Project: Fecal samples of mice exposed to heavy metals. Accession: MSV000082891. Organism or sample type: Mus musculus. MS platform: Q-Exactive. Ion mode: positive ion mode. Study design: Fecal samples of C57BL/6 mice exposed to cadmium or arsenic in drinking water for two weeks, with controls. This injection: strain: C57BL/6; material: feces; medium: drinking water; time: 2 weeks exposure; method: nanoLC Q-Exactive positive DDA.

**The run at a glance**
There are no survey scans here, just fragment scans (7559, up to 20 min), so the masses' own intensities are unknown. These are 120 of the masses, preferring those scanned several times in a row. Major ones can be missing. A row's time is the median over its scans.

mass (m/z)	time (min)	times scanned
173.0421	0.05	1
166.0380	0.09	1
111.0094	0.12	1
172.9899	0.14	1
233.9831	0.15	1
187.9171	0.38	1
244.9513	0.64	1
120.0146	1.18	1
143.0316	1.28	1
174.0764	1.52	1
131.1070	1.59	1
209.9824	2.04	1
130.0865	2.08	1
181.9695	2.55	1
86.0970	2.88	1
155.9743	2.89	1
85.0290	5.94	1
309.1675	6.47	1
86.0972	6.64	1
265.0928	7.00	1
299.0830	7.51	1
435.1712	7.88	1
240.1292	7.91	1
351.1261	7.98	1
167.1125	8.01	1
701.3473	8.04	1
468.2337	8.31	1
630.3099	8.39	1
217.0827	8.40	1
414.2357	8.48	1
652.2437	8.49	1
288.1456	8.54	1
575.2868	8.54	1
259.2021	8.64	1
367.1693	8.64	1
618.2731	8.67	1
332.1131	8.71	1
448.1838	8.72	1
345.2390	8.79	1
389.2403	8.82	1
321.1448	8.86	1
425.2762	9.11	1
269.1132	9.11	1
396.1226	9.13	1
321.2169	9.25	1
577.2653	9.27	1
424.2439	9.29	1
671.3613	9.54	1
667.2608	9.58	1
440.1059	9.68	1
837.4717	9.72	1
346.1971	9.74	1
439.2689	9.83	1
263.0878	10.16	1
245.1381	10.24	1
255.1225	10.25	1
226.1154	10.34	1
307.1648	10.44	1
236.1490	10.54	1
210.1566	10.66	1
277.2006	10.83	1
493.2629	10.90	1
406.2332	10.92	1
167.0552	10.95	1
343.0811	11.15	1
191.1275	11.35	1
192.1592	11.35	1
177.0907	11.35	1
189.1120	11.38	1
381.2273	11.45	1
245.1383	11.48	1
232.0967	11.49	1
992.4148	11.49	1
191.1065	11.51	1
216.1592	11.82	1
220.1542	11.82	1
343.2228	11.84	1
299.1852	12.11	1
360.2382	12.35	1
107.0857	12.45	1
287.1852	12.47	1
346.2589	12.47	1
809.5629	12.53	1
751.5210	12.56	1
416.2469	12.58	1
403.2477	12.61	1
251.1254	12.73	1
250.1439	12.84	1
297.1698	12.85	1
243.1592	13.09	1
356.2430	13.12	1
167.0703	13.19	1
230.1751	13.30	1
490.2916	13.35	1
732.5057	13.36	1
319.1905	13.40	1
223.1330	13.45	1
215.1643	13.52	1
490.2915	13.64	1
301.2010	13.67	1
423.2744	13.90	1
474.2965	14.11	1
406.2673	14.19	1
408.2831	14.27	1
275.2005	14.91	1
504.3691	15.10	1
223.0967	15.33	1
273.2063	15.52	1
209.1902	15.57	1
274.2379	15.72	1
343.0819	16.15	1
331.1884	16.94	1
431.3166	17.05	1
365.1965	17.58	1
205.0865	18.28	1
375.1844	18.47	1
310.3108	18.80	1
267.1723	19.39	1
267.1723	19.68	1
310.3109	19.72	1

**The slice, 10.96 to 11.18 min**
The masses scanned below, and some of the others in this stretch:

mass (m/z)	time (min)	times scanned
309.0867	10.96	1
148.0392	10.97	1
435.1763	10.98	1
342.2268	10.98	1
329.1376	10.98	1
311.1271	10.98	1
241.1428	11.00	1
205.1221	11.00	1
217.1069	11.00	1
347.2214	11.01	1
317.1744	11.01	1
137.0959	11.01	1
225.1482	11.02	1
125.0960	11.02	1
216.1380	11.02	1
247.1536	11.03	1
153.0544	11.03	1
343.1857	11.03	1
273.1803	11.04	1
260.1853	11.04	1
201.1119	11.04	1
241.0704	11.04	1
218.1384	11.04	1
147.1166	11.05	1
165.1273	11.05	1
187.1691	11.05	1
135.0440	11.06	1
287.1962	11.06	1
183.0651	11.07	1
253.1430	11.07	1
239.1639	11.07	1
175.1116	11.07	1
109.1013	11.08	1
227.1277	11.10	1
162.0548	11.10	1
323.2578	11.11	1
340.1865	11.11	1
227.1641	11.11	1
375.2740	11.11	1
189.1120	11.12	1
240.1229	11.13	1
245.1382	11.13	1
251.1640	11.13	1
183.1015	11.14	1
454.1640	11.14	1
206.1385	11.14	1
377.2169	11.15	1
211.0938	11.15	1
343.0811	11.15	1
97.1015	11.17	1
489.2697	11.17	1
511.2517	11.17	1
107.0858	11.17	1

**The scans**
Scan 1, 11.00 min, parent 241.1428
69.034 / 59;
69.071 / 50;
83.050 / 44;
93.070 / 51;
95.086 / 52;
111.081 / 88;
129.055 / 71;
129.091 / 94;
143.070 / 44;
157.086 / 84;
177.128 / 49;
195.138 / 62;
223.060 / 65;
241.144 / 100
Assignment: Likely formula C13H20O4 ([M+H]+, ion C13H21O4+).
Peak assignments: 69.034 C4H5O+ (loss of C9H16O3) | 69.071 C5H9+ (loss of C8H12O4) | 83.050 C5H7O+ (loss of C8H14O3) | 93.070 C7H9+ (loss of C6H12O4) | 95.086 C7H11+ (loss of C6H10O4) | 111.081 C7H11O+ (loss of C6H10O3) | 129.055 C6H9O3+ (loss of C7H12O) | 129.091 C7H13O2+ (loss of C6H8O2) | 143.070 C7H11O3+ (loss of C6H10O) | 157.086 C8H13O3+ (loss of C5H8O) | 177.128 C12H17O+ (loss of CH2O2 + H2O) | 195.138 C12H19O2+ (loss of CH2O2) | 241.144 C13H21O4+ (precursor)

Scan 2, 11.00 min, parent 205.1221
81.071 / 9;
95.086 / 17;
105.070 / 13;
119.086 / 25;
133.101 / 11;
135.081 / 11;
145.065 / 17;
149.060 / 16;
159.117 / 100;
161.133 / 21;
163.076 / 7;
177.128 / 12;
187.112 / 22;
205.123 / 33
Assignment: Elutes with scan 1, and the two masses fit one molecule, C13H20O4, as [M+H]+ there and [M+H-2H2O]+ here. So this ion is probably C13H17O2+.
Peak assignments: 81.071 C6H9+ (loss of C7H8O2) | 95.086 C7H11+ (loss of C6H6O2) | 105.070 C8H9+ (loss of C5H8O2) | 119.086 C9H11+ (loss of C4H6O2) | 133.101 C10H13+ (loss of C3H4O2) | 135.081 C9H11O+ (loss of C4H6O) | 145.065 C10H9O+ (loss of C3H8O) | 149.060 C9H9O2+ (loss of C4H8) | 159.117 C12H15+ (loss of CH2O2) | 161.133 C12H17+ (loss of CO2) | 163.076 C10H11O2+ (loss of C3H6) | 177.128 C12H17O+ (loss of CO) | 187.112 C13H15O+ (loss of H2O) | 205.123 C13H17O2+ (precursor)

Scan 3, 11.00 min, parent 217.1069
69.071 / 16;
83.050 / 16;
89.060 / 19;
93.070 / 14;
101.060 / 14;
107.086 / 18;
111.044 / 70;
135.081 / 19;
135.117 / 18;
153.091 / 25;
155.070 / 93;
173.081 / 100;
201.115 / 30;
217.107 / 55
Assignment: The ion is C10H17O5+.
Peak assignments: 69.071 C5H9+ (loss of C5H8O5) | 83.050 C5H7O+ (loss of C5H10O4) | 89.060 C4H9O2+ (loss of C6H8O3) | 93.070 C7H9+ (loss of C3H8O5) | 101.060 C5H9O2+ (loss of C5H8O3) | 107.086 C8H11+ (loss of C2H6O5) | 111.044 C6H7O2+ (loss of C4H10O3) | 135.081 C9H11O+ | 153.091 C9H13O2+ (loss of CH2O2 + H2O) | 155.070 C8H11O3+ (loss of C2H6O2) | 173.081 C8H13O4+ (loss of C2H4O) | 217.107 C10H17O5+ (precursor)

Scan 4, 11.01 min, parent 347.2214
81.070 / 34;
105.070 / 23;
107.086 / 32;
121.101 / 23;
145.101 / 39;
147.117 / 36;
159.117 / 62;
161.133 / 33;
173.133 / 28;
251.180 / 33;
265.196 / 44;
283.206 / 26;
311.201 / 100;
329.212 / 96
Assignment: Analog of Digitoxigenin (CC12CCC(O)CC1CCC1C2CCC2(C)C(C3=CC(=O)OC3)CCC12O); mass difference -28.0313, -C2H4. 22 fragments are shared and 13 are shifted. That gives C21H30O4 ([M+H]+). The formula is firmer than the structure.
Peak assignments: 81.070 C6H9+ | 105.070 C8H9+ | 107.086 C8H11+ | 121.101 C9H13+ | 145.101 C11H13+ | 147.117 C11H15+ | 159.117 C12H15+ (loss of C9H16O4) | 161.133 C12H17+ (loss of C9H14O4) | 173.133 C13H17+ (loss of C8H14O4) | 251.180 C19H23+ | 265.196 C20H25+ | 311.201 C21H27O2+ (loss of 2 H2O) | 329.212 C21H29O3+ (loss of H2O)

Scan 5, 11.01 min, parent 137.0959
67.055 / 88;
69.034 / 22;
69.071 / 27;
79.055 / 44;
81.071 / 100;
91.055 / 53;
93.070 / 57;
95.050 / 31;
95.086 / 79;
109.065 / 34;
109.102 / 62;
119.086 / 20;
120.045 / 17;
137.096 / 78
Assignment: The ion is C9H13O+.
Peak assignments: 67.055 C5H7+ (loss of C4H6O) | 69.034 C4H5O+ (loss of C5H8) | 69.071 C5H9+ (loss of C4H4O) | 79.055 C6H7+ (loss of C3H6O) | 81.071 C6H9+ (loss of C3H4O) | 91.055 C7H7+ (loss of C2H6O) | 93.070 C7H9+ (loss of C2H4O) | 95.050 C6H7O+ (loss of C3H6) | 95.086 C7H11+ (loss of C2H2O) | 109.065 C7H9O+ (loss of C2H4) | 109.102 C8H13+ (loss of CO) | 119.086 C9H11+ (loss of H2O) | 137.096 C9H13O+ (precursor)

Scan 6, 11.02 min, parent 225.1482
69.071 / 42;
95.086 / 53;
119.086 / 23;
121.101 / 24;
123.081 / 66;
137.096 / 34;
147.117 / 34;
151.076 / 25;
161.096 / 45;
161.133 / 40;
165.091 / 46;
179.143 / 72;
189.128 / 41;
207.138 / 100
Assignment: Level 3: related to the [M+H-H2O]+ ion of 5-(6-Methyl-6-hydroxyheptyl)furan-2(5H)-one, CC(C)(O)CCCCCC1C=CC(=O)O1, with +CH2O (+30.0106 Da). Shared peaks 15, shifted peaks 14. That gives C13H21O3+. Treat the relationship as a lead only.
Peak assignments: 69.071 C5H9+ (loss of C8H12O3) | 95.086 C7H11+ (loss of C6H10O3) | 119.086 C9H11+ (loss of C4H10O3) | 121.101 C9H13+ (loss of C4H8O3) | 123.081 C8H11O+ (loss of C5H10O2) | 137.096 C9H13O+ (loss of C4H8O2) | 147.117 C11H15+ (loss of C2H6O3) | 151.076 C9H11O2+ (loss of C4H10O) | 161.096 C11H13O+ | 165.091 C10H13O2+ (loss of C3H8O) | 179.143 C12H19O+ (loss of CH2O2) | 189.128 C13H17O+ (loss of 2 H2O) | 207.138 C13H19O2+ (loss of H2O)

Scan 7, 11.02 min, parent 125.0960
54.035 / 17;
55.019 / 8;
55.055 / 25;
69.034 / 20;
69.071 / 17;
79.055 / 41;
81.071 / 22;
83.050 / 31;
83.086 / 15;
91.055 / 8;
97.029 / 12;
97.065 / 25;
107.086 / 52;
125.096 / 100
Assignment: The ion is C8H13O+.
Peak assignments: 55.019 C3H3O+ (loss of C5H10) | 55.055 C4H7+ (loss of C4H6O) | 69.034 C4H5O+ (loss of C4H8) | 69.071 C5H9+ (loss of C3H4O) | 79.055 C6H7+ (loss of C2H6O) | 81.071 C6H9+ (loss of C2H4O) | 83.050 C5H7O+ (loss of C3H6) | 83.086 C6H11+ (loss of C2H2O) | 91.055 C7H7+ | 97.065 C6H9O+ (loss of C2H4) | 107.086 C8H11+ (loss of H2O) | 125.096 C8H13O+ (precursor)

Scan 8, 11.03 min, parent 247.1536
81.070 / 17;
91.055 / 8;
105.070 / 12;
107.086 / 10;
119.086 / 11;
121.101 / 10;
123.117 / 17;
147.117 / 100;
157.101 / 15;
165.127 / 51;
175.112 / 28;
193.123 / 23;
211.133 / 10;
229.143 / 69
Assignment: Likely formula C12H22O5 ([M+H]+, ion C12H23O5+).
Peak assignments: 81.070 C6H9+ (loss of C6H14O5) | 91.055 C7H7+ | 105.070 C8H9+ | 107.086 C8H11+ | 119.086 C9H11+ | 121.101 C9H13+ | 123.117 C9H15+ (loss of C3H8O5) | 147.117 C11H15+ | 157.101 C12H13+ | 165.127 C11H17O+ | 175.112 C12H15O+ | 193.123 C12H17O2+ (loss of 3 H2O) | 211.133 C12H19O3+ (loss of 2 H2O) | 229.143 C12H21O4+ (loss of H2O)
Ranked candidates for C12H22O5 [M+H]+: 0.43 3-hydroxydodecanedioic acid, O=C(O)CCCCCCCCC(O)CC(=O)O | 0.08 6-hydroxydodecanedioic acid, O=C(O)CCCCCC(O)CCCCC(=O)O | 0.05 5-hydroxydodecanedioic acid, O=C(O)CCCCCCC(O)CCCC(=O)O | 0.44 something else

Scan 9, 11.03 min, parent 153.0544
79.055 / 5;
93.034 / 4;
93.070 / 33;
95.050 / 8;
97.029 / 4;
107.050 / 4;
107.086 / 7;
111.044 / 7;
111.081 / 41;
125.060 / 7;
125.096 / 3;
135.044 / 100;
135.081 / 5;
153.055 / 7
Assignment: The ion is C8H9O3+.
Peak assignments: 79.055 C6H7+ (loss of C2H2O3) | 93.034 C6H5O+ (loss of C2H4O2) | 95.050 C6H7O+ (loss of C2H2O2) | 111.044 C6H7O2+ (loss of C2H2O) | 125.060 C7H9O2+ (loss of CO) | 135.044 C8H7O2+ (loss of H2O) | 153.055 C8H9O3+ (precursor)

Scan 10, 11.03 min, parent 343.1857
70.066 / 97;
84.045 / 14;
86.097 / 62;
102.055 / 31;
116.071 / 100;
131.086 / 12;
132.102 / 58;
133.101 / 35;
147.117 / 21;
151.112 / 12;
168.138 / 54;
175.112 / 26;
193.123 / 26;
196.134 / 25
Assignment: Likely formula C16H26N2O6 ([M+H]+, ion C16H27N2O6+).
Peak assignments: 70.066 C4H8N+ | 84.045 C4H6NO+ | 86.097 C5H12N+ | 102.055 C4H8NO2+ | 116.071 C5H10NO2+ | 131.086 C10H11+ | 132.102 C6H14NO2+ | 133.101 C10H13+ | 147.117 C11H15+ (loss of C5H12N2O6) | 151.112 C10H15O+ (loss of C6H12N2O5) | 168.138 C10H18NO+ (loss of C6H9NO5) | 175.112 C12H15O+ (loss of C4H12N2O5) | 193.123 C12H17O2+ (loss of C4H10N2O4) | 196.134 C11H18NO2+ (loss of C5H9NO4)

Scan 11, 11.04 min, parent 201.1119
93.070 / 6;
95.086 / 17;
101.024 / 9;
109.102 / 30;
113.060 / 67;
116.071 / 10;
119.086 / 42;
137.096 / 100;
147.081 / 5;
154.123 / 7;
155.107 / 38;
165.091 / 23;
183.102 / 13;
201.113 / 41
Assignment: The ion is C10H17O4+.
Peak assignments: 93.070 C7H9+ (loss of C3H8O4) | 95.086 C7H11+ (loss of C3H6O4) | 101.024 C4H5O3+ (loss of C6H12O) | 109.102 C8H13+ (loss of C2H4O4) | 113.060 C6H9O2+ (loss of C4H8O2) | 119.086 C9H11+ | 137.096 C9H13O+ (loss of CH2O2 + H2O) | 147.081 C10H11O+ (loss of 3 H2O) | 155.107 C9H15O2+ (loss of CH2O2) | 165.091 C10H13O2+ (loss of 2 H2O) | 183.102 C10H15O3+ (loss of H2O) | 201.113 C10H17O4+ (precursor)

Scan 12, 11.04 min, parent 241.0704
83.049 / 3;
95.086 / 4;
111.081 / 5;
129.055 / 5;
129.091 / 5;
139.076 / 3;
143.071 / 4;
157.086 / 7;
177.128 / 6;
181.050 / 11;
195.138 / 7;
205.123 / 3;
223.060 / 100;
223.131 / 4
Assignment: Likely formula C11H12O6 ([M+H]+, ion C11H13O6+).
Peak assignments: 111.081 C7H11O+ (loss of C4H2O5) | 129.055 C6H9O3+ (loss of C5H4O3) | 157.086 C8H13O3+ (loss of C3O3) | 181.050 C9H9O4+ (loss of C2H4O2) | 223.060 C11H11O5+ (loss of H2O)

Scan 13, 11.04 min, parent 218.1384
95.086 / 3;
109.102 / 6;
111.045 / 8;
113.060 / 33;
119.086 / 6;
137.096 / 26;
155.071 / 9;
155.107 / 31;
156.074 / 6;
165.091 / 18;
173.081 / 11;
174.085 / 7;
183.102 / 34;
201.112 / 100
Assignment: Likely formula C10H16O4 ([M+NH4]+, ion C10H20NO4+).
Peak assignments: 109.102 C8H13+ (loss of C2H7NO4) | 111.045 C6H7O2+ | 113.060 C6H9O2+ (loss of C4H11NO2) | 119.086 C9H11+ | 137.096 C9H13O+ | 155.071 C8H11O3+ | 155.107 C9H15O2+ (loss of CH5NO2) | 165.091 C10H13O2+ (loss of 2 H2O + NH3) | 173.081 C8H13O4+ (loss of C2H7N) | 183.102 C10H15O3+ (loss of H2O + NH3) | 201.112 C10H17O4+ (loss of NH3)

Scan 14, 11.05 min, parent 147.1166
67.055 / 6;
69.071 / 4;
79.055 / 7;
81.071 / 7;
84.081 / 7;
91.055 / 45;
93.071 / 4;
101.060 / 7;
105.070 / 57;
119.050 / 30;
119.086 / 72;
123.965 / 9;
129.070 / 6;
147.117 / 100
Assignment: The ion is C11H15+.
Peak assignments: 67.055 C5H7+ (loss of C6H8) | 69.071 C5H9+ (loss of C6H6) | 79.055 C6H7+ (loss of C5H8) | 81.071 C6H9+ (loss of C5H6) | 91.055 C7H7+ (loss of C4H8) | 93.071 C7H9+ (loss of C4H6) | 105.070 C8H9+ (loss of C3H6) | 119.086 C9H11+ (loss of C2H4) | 147.117 C11H15+ (precursor)

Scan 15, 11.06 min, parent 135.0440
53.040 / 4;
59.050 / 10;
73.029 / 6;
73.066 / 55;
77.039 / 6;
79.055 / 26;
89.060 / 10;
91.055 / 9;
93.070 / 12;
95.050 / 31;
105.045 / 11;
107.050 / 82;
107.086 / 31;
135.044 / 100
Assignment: The ion is C8H7O2+.
Peak assignments: 53.040 C4H5+ (loss of C4H2O2) | 77.039 C6H5+ (loss of C2H2O2) | 79.055 C6H7+ (loss of C2O2) | 91.055 C7H7+ (loss of CO2) | 107.050 C7H7O+ (loss of CO) | 135.044 C8H7O2+ (precursor)

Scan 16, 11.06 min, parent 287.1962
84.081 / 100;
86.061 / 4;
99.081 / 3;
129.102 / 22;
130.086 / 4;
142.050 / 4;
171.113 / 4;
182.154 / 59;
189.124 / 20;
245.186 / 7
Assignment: Likely formula C14H26N2O4 ([M+H]+, ion C14H27N2O4+). Class: Carboxylic acids and derivatives.
Peak assignments: 84.081 C5H10N+ | 129.102 C6H13N2O+ (loss of C8H14O3) | 130.086 C6H12NO2+ (loss of C8H15NO2) | 182.154 C11H20NO+ (loss of C3H7NO3) | 189.124 C8H17N2O3+ (loss of C6H10O) | 245.186 C12H25N2O3+ (loss of C2H2O)
Ranked candidates for C14H26N2O4 [M+H]+: 0.22 CCCCCC(=O)NCCCCC(NC(C)=O)C(=O)O (in silico) | 0.78 something else

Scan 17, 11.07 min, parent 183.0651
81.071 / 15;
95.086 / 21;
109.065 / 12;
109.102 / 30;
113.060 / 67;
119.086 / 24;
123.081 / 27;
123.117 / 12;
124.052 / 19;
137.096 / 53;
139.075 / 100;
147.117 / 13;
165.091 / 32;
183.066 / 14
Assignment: Likely formula C9H10O4 ([M+H]+, ion C9H11O4+).
Peak assignments: 81.071 C6H9+ (loss of C3H2O4) | 95.086 C7H11+ (loss of C2O4) | 109.065 C7H9O+ (loss of C2H2O3) | 113.060 C6H9O2+ (loss of C3H2O2) | 124.052 C7H8O2+• | 139.075 C8H11O2+ (loss of CO2) | 183.066 C9H11O4+ (precursor)

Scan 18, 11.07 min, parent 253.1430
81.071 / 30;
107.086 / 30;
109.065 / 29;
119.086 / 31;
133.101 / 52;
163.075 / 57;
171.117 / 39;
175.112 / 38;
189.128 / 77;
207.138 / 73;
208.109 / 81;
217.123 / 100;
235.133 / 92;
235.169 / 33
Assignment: The ion is C14H21O4+.
Peak assignments: 81.071 C6H9+ (loss of C8H12O4) | 107.086 C8H11+ (loss of C6H10O4) | 109.065 C7H9O+ (loss of C7H12O3) | 119.086 C9H11+ (loss of C5H10O4) | 133.101 C10H13+ (loss of C4H8O4) | 163.075 C10H11O2+ (loss of C4H10O2) | 171.117 C13H15+ | 175.112 C12H15O+ (loss of C2H6O3) | 189.128 C13H17O+ (loss of CH2O2 + H2O) | 207.138 C13H19O2+ (loss of CH2O2) | 217.123 C14H17O2+ (loss of 2 H2O) | 235.133 C14H19O3+ (loss of H2O)

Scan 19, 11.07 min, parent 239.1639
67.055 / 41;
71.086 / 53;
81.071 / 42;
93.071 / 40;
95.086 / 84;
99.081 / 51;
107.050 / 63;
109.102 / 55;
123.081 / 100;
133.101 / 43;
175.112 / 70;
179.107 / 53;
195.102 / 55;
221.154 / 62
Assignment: The ion is C14H23O3+.
Peak assignments: 67.055 C5H7+ (loss of C9H16O3) | 71.086 C5H11+ (loss of C9H12O3) | 81.071 C6H9+ (loss of C8H14O3) | 93.071 C7H9+ (loss of C7H14O3) | 95.086 C7H11+ (loss of C7H12O3) | 99.081 C6H11O+ (loss of C8H12O2) | 107.050 C7H7O+ (loss of C7H16O2) | 109.102 C8H13+ (loss of C6H10O3) | 123.081 C8H11O+ (loss of C6H12O2) | 133.101 C10H13+ (loss of C4H10O3) | 175.112 C12H15O+ | 179.107 C11H15O2+ (loss of C3H8O) | 195.102 C11H15O3+ (loss of C3H8) | 221.154 C14H21O2+ (loss of H2O)

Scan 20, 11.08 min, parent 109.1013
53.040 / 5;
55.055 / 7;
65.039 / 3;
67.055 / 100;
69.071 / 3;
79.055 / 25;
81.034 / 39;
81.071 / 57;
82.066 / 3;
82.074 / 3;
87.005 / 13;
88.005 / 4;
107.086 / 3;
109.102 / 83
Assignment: The ion is C8H13+.
Peak assignments: 53.040 C4H5+ (loss of C4H8) | 55.055 C4H7+ (loss of C4H6) | 67.055 C5H7+ (loss of C3H6) | 79.055 C6H7+ (loss of C2H6) | 81.071 C6H9+ (loss of C2H4) | 109.102 C8H13+ (precursor)

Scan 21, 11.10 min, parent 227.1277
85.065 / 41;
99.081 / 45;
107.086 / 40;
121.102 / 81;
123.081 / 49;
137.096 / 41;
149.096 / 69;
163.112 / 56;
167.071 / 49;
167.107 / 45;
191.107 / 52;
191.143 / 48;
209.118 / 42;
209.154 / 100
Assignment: Likely formula C12H18O4 ([M+H]+, ion C12H19O4+).
Peak assignments: 85.065 C5H9O+ (loss of C7H10O3) | 99.081 C6H11O+ (loss of C6H8O3) | 107.086 C8H11+ (loss of C4H8O4) | 121.102 C9H13+ (loss of C3H6O4) | 123.081 C8H11O+ (loss of C4H8O3) | 137.096 C9H13O+ (loss of C3H6O3) | 149.096 C10H13O+ (loss of C2H6O3) | 163.112 C11H15O+ (loss of CH2O2 + H2O) | 167.071 C9H11O3+ (loss of C3H8O) | 167.107 C10H15O2+ (loss of C2H4O2) | 191.107 C12H15O2+ (loss of 2 H2O) | 209.118 C12H17O3+ (loss of H2O)
Ranked candidates for C12H18O4 [M+H]+: 0.06 [(2E,6E)-8-acetyloxyocta-2,6-dienyl] acetate, CC(=O)OCC=CCCC=CCOC(C)=O | 0.03 12-hydroxyjasmonic acid, O=C(O)CC1CCC(=O)C1CC=CCCO | 0.91 something else

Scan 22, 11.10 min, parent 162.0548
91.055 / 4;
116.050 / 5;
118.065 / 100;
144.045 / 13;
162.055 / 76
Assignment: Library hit: Indole-3-carboxylic acid; C9H7NO2; [M+H]+; O=C(O)c1c[nH]c2ccccc12.
Peak assignments: 91.055 C7H7+ (loss of C2HNO2) | 116.050 C8H6N+ (loss of CH2O2) | 118.065 C8H8N+ (loss of CO2) | 144.045 C9H6NO+ (loss of H2O) | 162.055 C9H8NO2+ (precursor)

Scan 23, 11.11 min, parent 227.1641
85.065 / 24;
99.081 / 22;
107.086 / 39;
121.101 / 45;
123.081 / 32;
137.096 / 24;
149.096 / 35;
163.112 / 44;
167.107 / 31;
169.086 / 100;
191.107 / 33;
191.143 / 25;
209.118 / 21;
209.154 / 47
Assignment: Likely formula C13H22O3 ([M+H]+, ion C13H23O3+).
Peak assignments: 85.065 C5H9O+ (loss of C8H14O2) | 99.081 C6H11O+ (loss of C7H12O2) | 107.086 C8H11+ (loss of C5H12O3) | 121.101 C9H13+ (loss of C4H10O3) | 123.081 C8H11O+ (loss of C5H12O2) | 137.096 C9H13O+ (loss of C4H10O2) | 149.096 C10H13O+ | 163.112 C11H15O+ | 167.107 C10H15O2+ (loss of C3H8O) | 169.086 C9H13O3+ (loss of C4H10) | 191.143 C13H19O+ (loss of 2 H2O) | 209.154 C13H21O2+ (loss of H2O)

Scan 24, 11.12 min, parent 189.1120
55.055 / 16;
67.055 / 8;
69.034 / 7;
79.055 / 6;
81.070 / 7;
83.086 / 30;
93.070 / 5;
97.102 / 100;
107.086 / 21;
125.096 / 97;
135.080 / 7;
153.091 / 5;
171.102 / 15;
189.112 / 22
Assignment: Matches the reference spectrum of Azelaic acid. Formula C9H16O4, ion [M+H]+, structure C(CCCCC(=O)O)CCC(=O)O. In shorthand, FA 9:1;O2.
Peak assignments: 55.055 C4H7+ (loss of C5H10O4) | 67.055 C5H7+ (loss of C4H10O4) | 69.034 C4H5O+ (loss of C5H12O3) | 79.055 C6H7+ | 81.070 C6H9+ (loss of C3H8O4) | 83.086 C6H11+ (loss of C3H6O4) | 93.070 C7H9+ | 97.102 C7H13+ (loss of C2H4O4) | 107.086 C8H11+ | 125.096 C8H13O+ (loss of CH2O2 + H2O) | 135.080 C9H11O+ (loss of 3 H2O) | 153.091 C9H13O2+ (loss of 2 H2O) | 171.102 C9H15O3+ (loss of H2O) | 189.112 C9H17O4+ (precursor)

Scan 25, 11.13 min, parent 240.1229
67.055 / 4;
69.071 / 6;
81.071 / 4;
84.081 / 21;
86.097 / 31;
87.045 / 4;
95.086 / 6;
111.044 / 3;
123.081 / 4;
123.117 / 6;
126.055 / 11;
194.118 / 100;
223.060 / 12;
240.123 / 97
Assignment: Likely formula C12H17NO4 ([M+H]+, ion C12H18NO4+). Class: Carboxylic acids and derivatives.
Peak assignments: 69.071 C5H9+ (loss of C7H9NO4) | 81.071 C6H9+ (loss of C6H9NO4) | 84.081 C5H10N+ (loss of C7H8O4) | 86.097 C5H12N+ (loss of C7H6O4) | 87.045 C4H7O2+ (loss of C8H11NO2) | 95.086 C7H11+ (loss of C5H7NO4) | 123.081 C8H11O+ (loss of C4H7NO3) | 123.117 C9H15+ (loss of C3H3NO4) | 126.055 C6H8NO2+ (loss of C6H10O2) | 194.118 C11H16NO2+ (loss of CH2O2) | 240.123 C12H18NO4+ (precursor)

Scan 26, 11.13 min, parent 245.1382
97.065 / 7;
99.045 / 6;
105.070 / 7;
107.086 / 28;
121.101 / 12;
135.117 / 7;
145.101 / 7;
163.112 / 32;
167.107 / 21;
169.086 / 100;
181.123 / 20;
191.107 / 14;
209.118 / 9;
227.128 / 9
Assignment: Likely formula C12H20O5 ([M+H]+, ion C12H21O5+).
Peak assignments: 97.065 C6H9O+ (loss of C6H12O4) | 99.045 C5H7O2+ (loss of C7H14O3) | 105.070 C8H9+ | 107.086 C8H11+ (loss of C4H10O5) | 121.101 C9H13+ (loss of C3H8O5) | 135.117 C10H15+ (loss of C2H6O5) | 145.101 C11H13+ | 163.112 C11H15O+ | 167.107 C10H15O2+ (loss of C2H6O3) | 169.086 C9H13O3+ (loss of C3H8O2) | 181.123 C11H17O2+ (loss of CH2O2 + H2O) | 191.107 C12H15O2+ (loss of 3 H2O) | 209.118 C12H17O3+ (loss of 2 H2O) | 227.128 C12H19O4+ (loss of H2O)

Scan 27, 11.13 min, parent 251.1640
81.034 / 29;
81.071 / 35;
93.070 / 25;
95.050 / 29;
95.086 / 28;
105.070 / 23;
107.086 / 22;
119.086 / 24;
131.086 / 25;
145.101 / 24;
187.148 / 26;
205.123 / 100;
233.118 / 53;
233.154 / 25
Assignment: Likely formula C15H22O3 ([M+H]+, ion C15H23O3+).
Peak assignments: 81.034 C5H5O+ (loss of C10H18O2) | 81.071 C6H9+ (loss of C9H14O3) | 93.070 C7H9+ (loss of C8H14O3) | 95.050 C6H7O+ (loss of C9H16O2) | 95.086 C7H11+ (loss of C8H12O3) | 105.070 C8H9+ (loss of C7H14O3) | 107.086 C8H11+ (loss of C7H12O3) | 119.086 C9H11+ (loss of C6H12O3) | 131.086 C10H11+ (loss of C5H12O3) | 145.101 C11H13+ (loss of C4H10O3) | 187.148 C14H19+ (loss of CH2O2 + H2O) | 205.123 C13H17O2+ (loss of C2H6O) | 233.154 C15H21O2+ (loss of H2O)

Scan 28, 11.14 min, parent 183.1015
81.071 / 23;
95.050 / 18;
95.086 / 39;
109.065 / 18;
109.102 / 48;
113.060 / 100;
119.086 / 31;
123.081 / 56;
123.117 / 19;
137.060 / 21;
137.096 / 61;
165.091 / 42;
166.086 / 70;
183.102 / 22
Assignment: Likely formula C10H14O3 ([M+H]+, ion C10H15O3+).
Peak assignments: 81.071 C6H9+ (loss of C4H6O3) | 95.050 C6H7O+ (loss of C4H8O2) | 95.086 C7H11+ (loss of C3H4O3) | 109.065 C7H9O+ (loss of C3H6O2) | 109.102 C8H13+ (loss of C2H2O3) | 113.060 C6H9O2+ (loss of C4H6O) | 119.086 C9H11+ (loss of CH2O2 + H2O) | 123.081 C8H11O+ (loss of C2H4O2) | 137.060 C8H9O2+ (loss of C2H6O) | 137.096 C9H13O+ (loss of CH2O2) | 165.091 C10H13O2+ (loss of H2O) | 183.102 C10H15O3+ (precursor)

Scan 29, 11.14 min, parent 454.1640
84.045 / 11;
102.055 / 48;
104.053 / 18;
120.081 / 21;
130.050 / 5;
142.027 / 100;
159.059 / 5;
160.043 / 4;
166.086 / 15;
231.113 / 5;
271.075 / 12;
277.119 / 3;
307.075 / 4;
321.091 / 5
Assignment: Likely formula C20H27N3O7S ([M+H]+, ion C20H28N3O7S+).
Peak assignments: 84.045 C4H6NO+ | 102.055 C4H8NO2+ | 104.053 C4H10NS+ | 120.081 C8H10N+ | 130.050 C5H8NO3+ | 142.027 C6H6O4+• | 159.059 C6H11N2OS+ | 160.043 C6H10NO2S+ | 166.086 C9H12NO2+ | 231.113 C13H15N2O2+ | 307.075 C14H15N2O4S+ (loss of C6H13NO3) | 321.091 C15H17N2O4S+ (loss of C5H11NO3)
Ranked candidates for C20H27N3O7S [M+H]+: 0.21 CSCCC(NC=O)C(=O)NC(CCC(=O)O)C(=O)NC(Cc1ccccc1)C(=O)O (in silico) | 0.79 something else

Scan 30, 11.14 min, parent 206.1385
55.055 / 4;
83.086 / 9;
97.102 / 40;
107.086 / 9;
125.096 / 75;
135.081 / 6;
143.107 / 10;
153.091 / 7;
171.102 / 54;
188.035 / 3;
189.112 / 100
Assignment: Appears at about the same time as scan 24, and the two masses fit one molecule, C9H16O4, as [M+H]+ there and [M+NH4]+ here. That would make the ion C9H20NO4+.
Peak assignments: 55.055 C4H7+ (loss of C5H13NO4) | 83.086 C6H11+ (loss of C3H9NO4) | 97.102 C7H13+ (loss of C2H7NO4) | 107.086 C8H11+ | 125.096 C8H13O+ | 135.081 C9H11O+ | 143.107 C8H15O2+ (loss of CH5NO2) | 153.091 C9H13O2+ (loss of 2 H2O + NH3) | 171.102 C9H15O3+ (loss of H2O + NH3) | 189.112 C9H17O4+ (loss of NH3)

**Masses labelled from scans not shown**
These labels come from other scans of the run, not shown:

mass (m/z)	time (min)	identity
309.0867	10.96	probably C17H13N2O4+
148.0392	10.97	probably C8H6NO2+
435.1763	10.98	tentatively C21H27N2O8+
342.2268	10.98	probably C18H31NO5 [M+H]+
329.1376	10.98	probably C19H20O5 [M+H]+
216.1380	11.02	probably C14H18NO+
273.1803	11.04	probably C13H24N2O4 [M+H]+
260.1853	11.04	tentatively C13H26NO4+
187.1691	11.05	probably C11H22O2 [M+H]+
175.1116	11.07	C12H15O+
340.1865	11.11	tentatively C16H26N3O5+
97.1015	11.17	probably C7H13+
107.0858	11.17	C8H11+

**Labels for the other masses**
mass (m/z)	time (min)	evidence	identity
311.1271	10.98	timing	probably [M+H-H2O]+ of the molecule that gives 329.1376 (C19H20O5)
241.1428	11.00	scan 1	probably C13H20O4 [M+H]+
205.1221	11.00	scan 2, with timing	probably [M+H-2H2O]+ of the molecule that gives 241.1428 (C13H20O4)
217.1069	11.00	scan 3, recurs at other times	C10H17O5+ (perhaps background, or a peak's tail)
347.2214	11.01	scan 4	probably C21H30O4 [M+H]+
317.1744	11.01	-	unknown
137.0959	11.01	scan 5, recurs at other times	C9H13O+ (perhaps background, or a peak's tail)
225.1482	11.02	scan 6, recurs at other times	C13H21O3+ (perhaps background, or a peak's tail)
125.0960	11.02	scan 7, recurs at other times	C8H13O+ (perhaps background, or a peak's tail)
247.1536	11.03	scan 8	probably C12H22O5 [M+H]+
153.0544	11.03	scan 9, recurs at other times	C8H9O3+ (perhaps background, or a peak's tail)
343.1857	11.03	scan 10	probably C16H26N2O6 [M+H]+
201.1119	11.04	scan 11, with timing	probably [M+H]+ of the molecule that gives 218.1384 (C10H16O4)
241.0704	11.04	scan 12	probably C11H12O6 [M+H]+
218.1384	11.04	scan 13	probably C10H16O4 [M+NH4]+
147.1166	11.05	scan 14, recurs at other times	C11H15+ (perhaps background, or a peak's tail)
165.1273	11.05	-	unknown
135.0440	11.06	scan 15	C8H7O2+
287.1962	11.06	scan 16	probably C14H26N2O4 [M+H]+
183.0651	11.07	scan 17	probably C9H10O4 [M+H]+
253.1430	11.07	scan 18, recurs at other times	C14H21O4+ (perhaps background, or a peak's tail)
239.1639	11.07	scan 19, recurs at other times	C14H23O3+ (perhaps background, or a peak's tail)
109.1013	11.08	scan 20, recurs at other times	C8H13+ (perhaps background, or a peak's tail)
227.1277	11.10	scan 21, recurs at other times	probably C12H18O4 [M+H]+ (perhaps background, or a peak's tail)
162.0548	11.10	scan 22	putatively Indole-3-carboxylic acid, C9H7NO2 [M+H]+
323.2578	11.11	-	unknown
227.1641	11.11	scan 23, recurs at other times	probably C13H22O3 [M+H]+ (perhaps background, or a peak's tail)
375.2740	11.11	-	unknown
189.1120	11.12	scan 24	putatively Azelaic acid, C9H16O4 [M+H]+
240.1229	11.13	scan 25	probably C12H17NO4 [M+H]+
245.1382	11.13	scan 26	probably C12H20O5 [M+H]+
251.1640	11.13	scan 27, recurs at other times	probably C15H22O3 [M+H]+ (perhaps background, or a peak's tail)
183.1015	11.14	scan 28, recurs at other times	probably C10H14O3 [M+H]+ (perhaps background, or a peak's tail)
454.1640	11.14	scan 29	probably C20H27N3O7S [M+H]+
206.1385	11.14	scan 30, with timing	probably [M+NH4]+ of the molecule that gives 189.1120 (putatively Azelaic acid)
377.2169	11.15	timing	probably [2M+H]+ of the molecule that gives 189.1120 (putatively Azelaic acid)
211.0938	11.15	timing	probably [M+Na]+ of the molecule that gives 189.1120 (putatively Azelaic acid)
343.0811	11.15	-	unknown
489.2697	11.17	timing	probably [2M+H]+ of the molecule that gives 245.1382 (C12H20O5)
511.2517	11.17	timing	probably [2M+Na]+ of the molecule that gives 245.1382 (C12H20O5)

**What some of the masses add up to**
- At 10.98 min, 2 masses probably come from one molecule, C19H20O5: 329.1376 [M+H]+ and 311.1271 [M+H-H2O]+.
- At 11.00 min, 2 masses probably come from one molecule, C13H20O4: 241.1428 [M+H]+ and 205.1221 [M+H-2H2O]+.
- At 11.04 min, 2 masses probably come from one molecule, C10H16O4: 218.1384 [M+NH4]+ and 201.1119 [M+H]+.
- At 11.12 min, 4 masses probably come from one molecule, putatively Azelaic acid (C9H16O4): 189.1120 [M+H]+, 211.0938 [M+Na]+, 206.1385 [M+NH4]+ and 377.2169 [2M+H]+.
- At 11.13 min, 3 masses probably come from one molecule, C12H20O5: 245.1382 [M+H]+, 489.2697 [2M+H]+ and 511.2517 [2M+Na]+.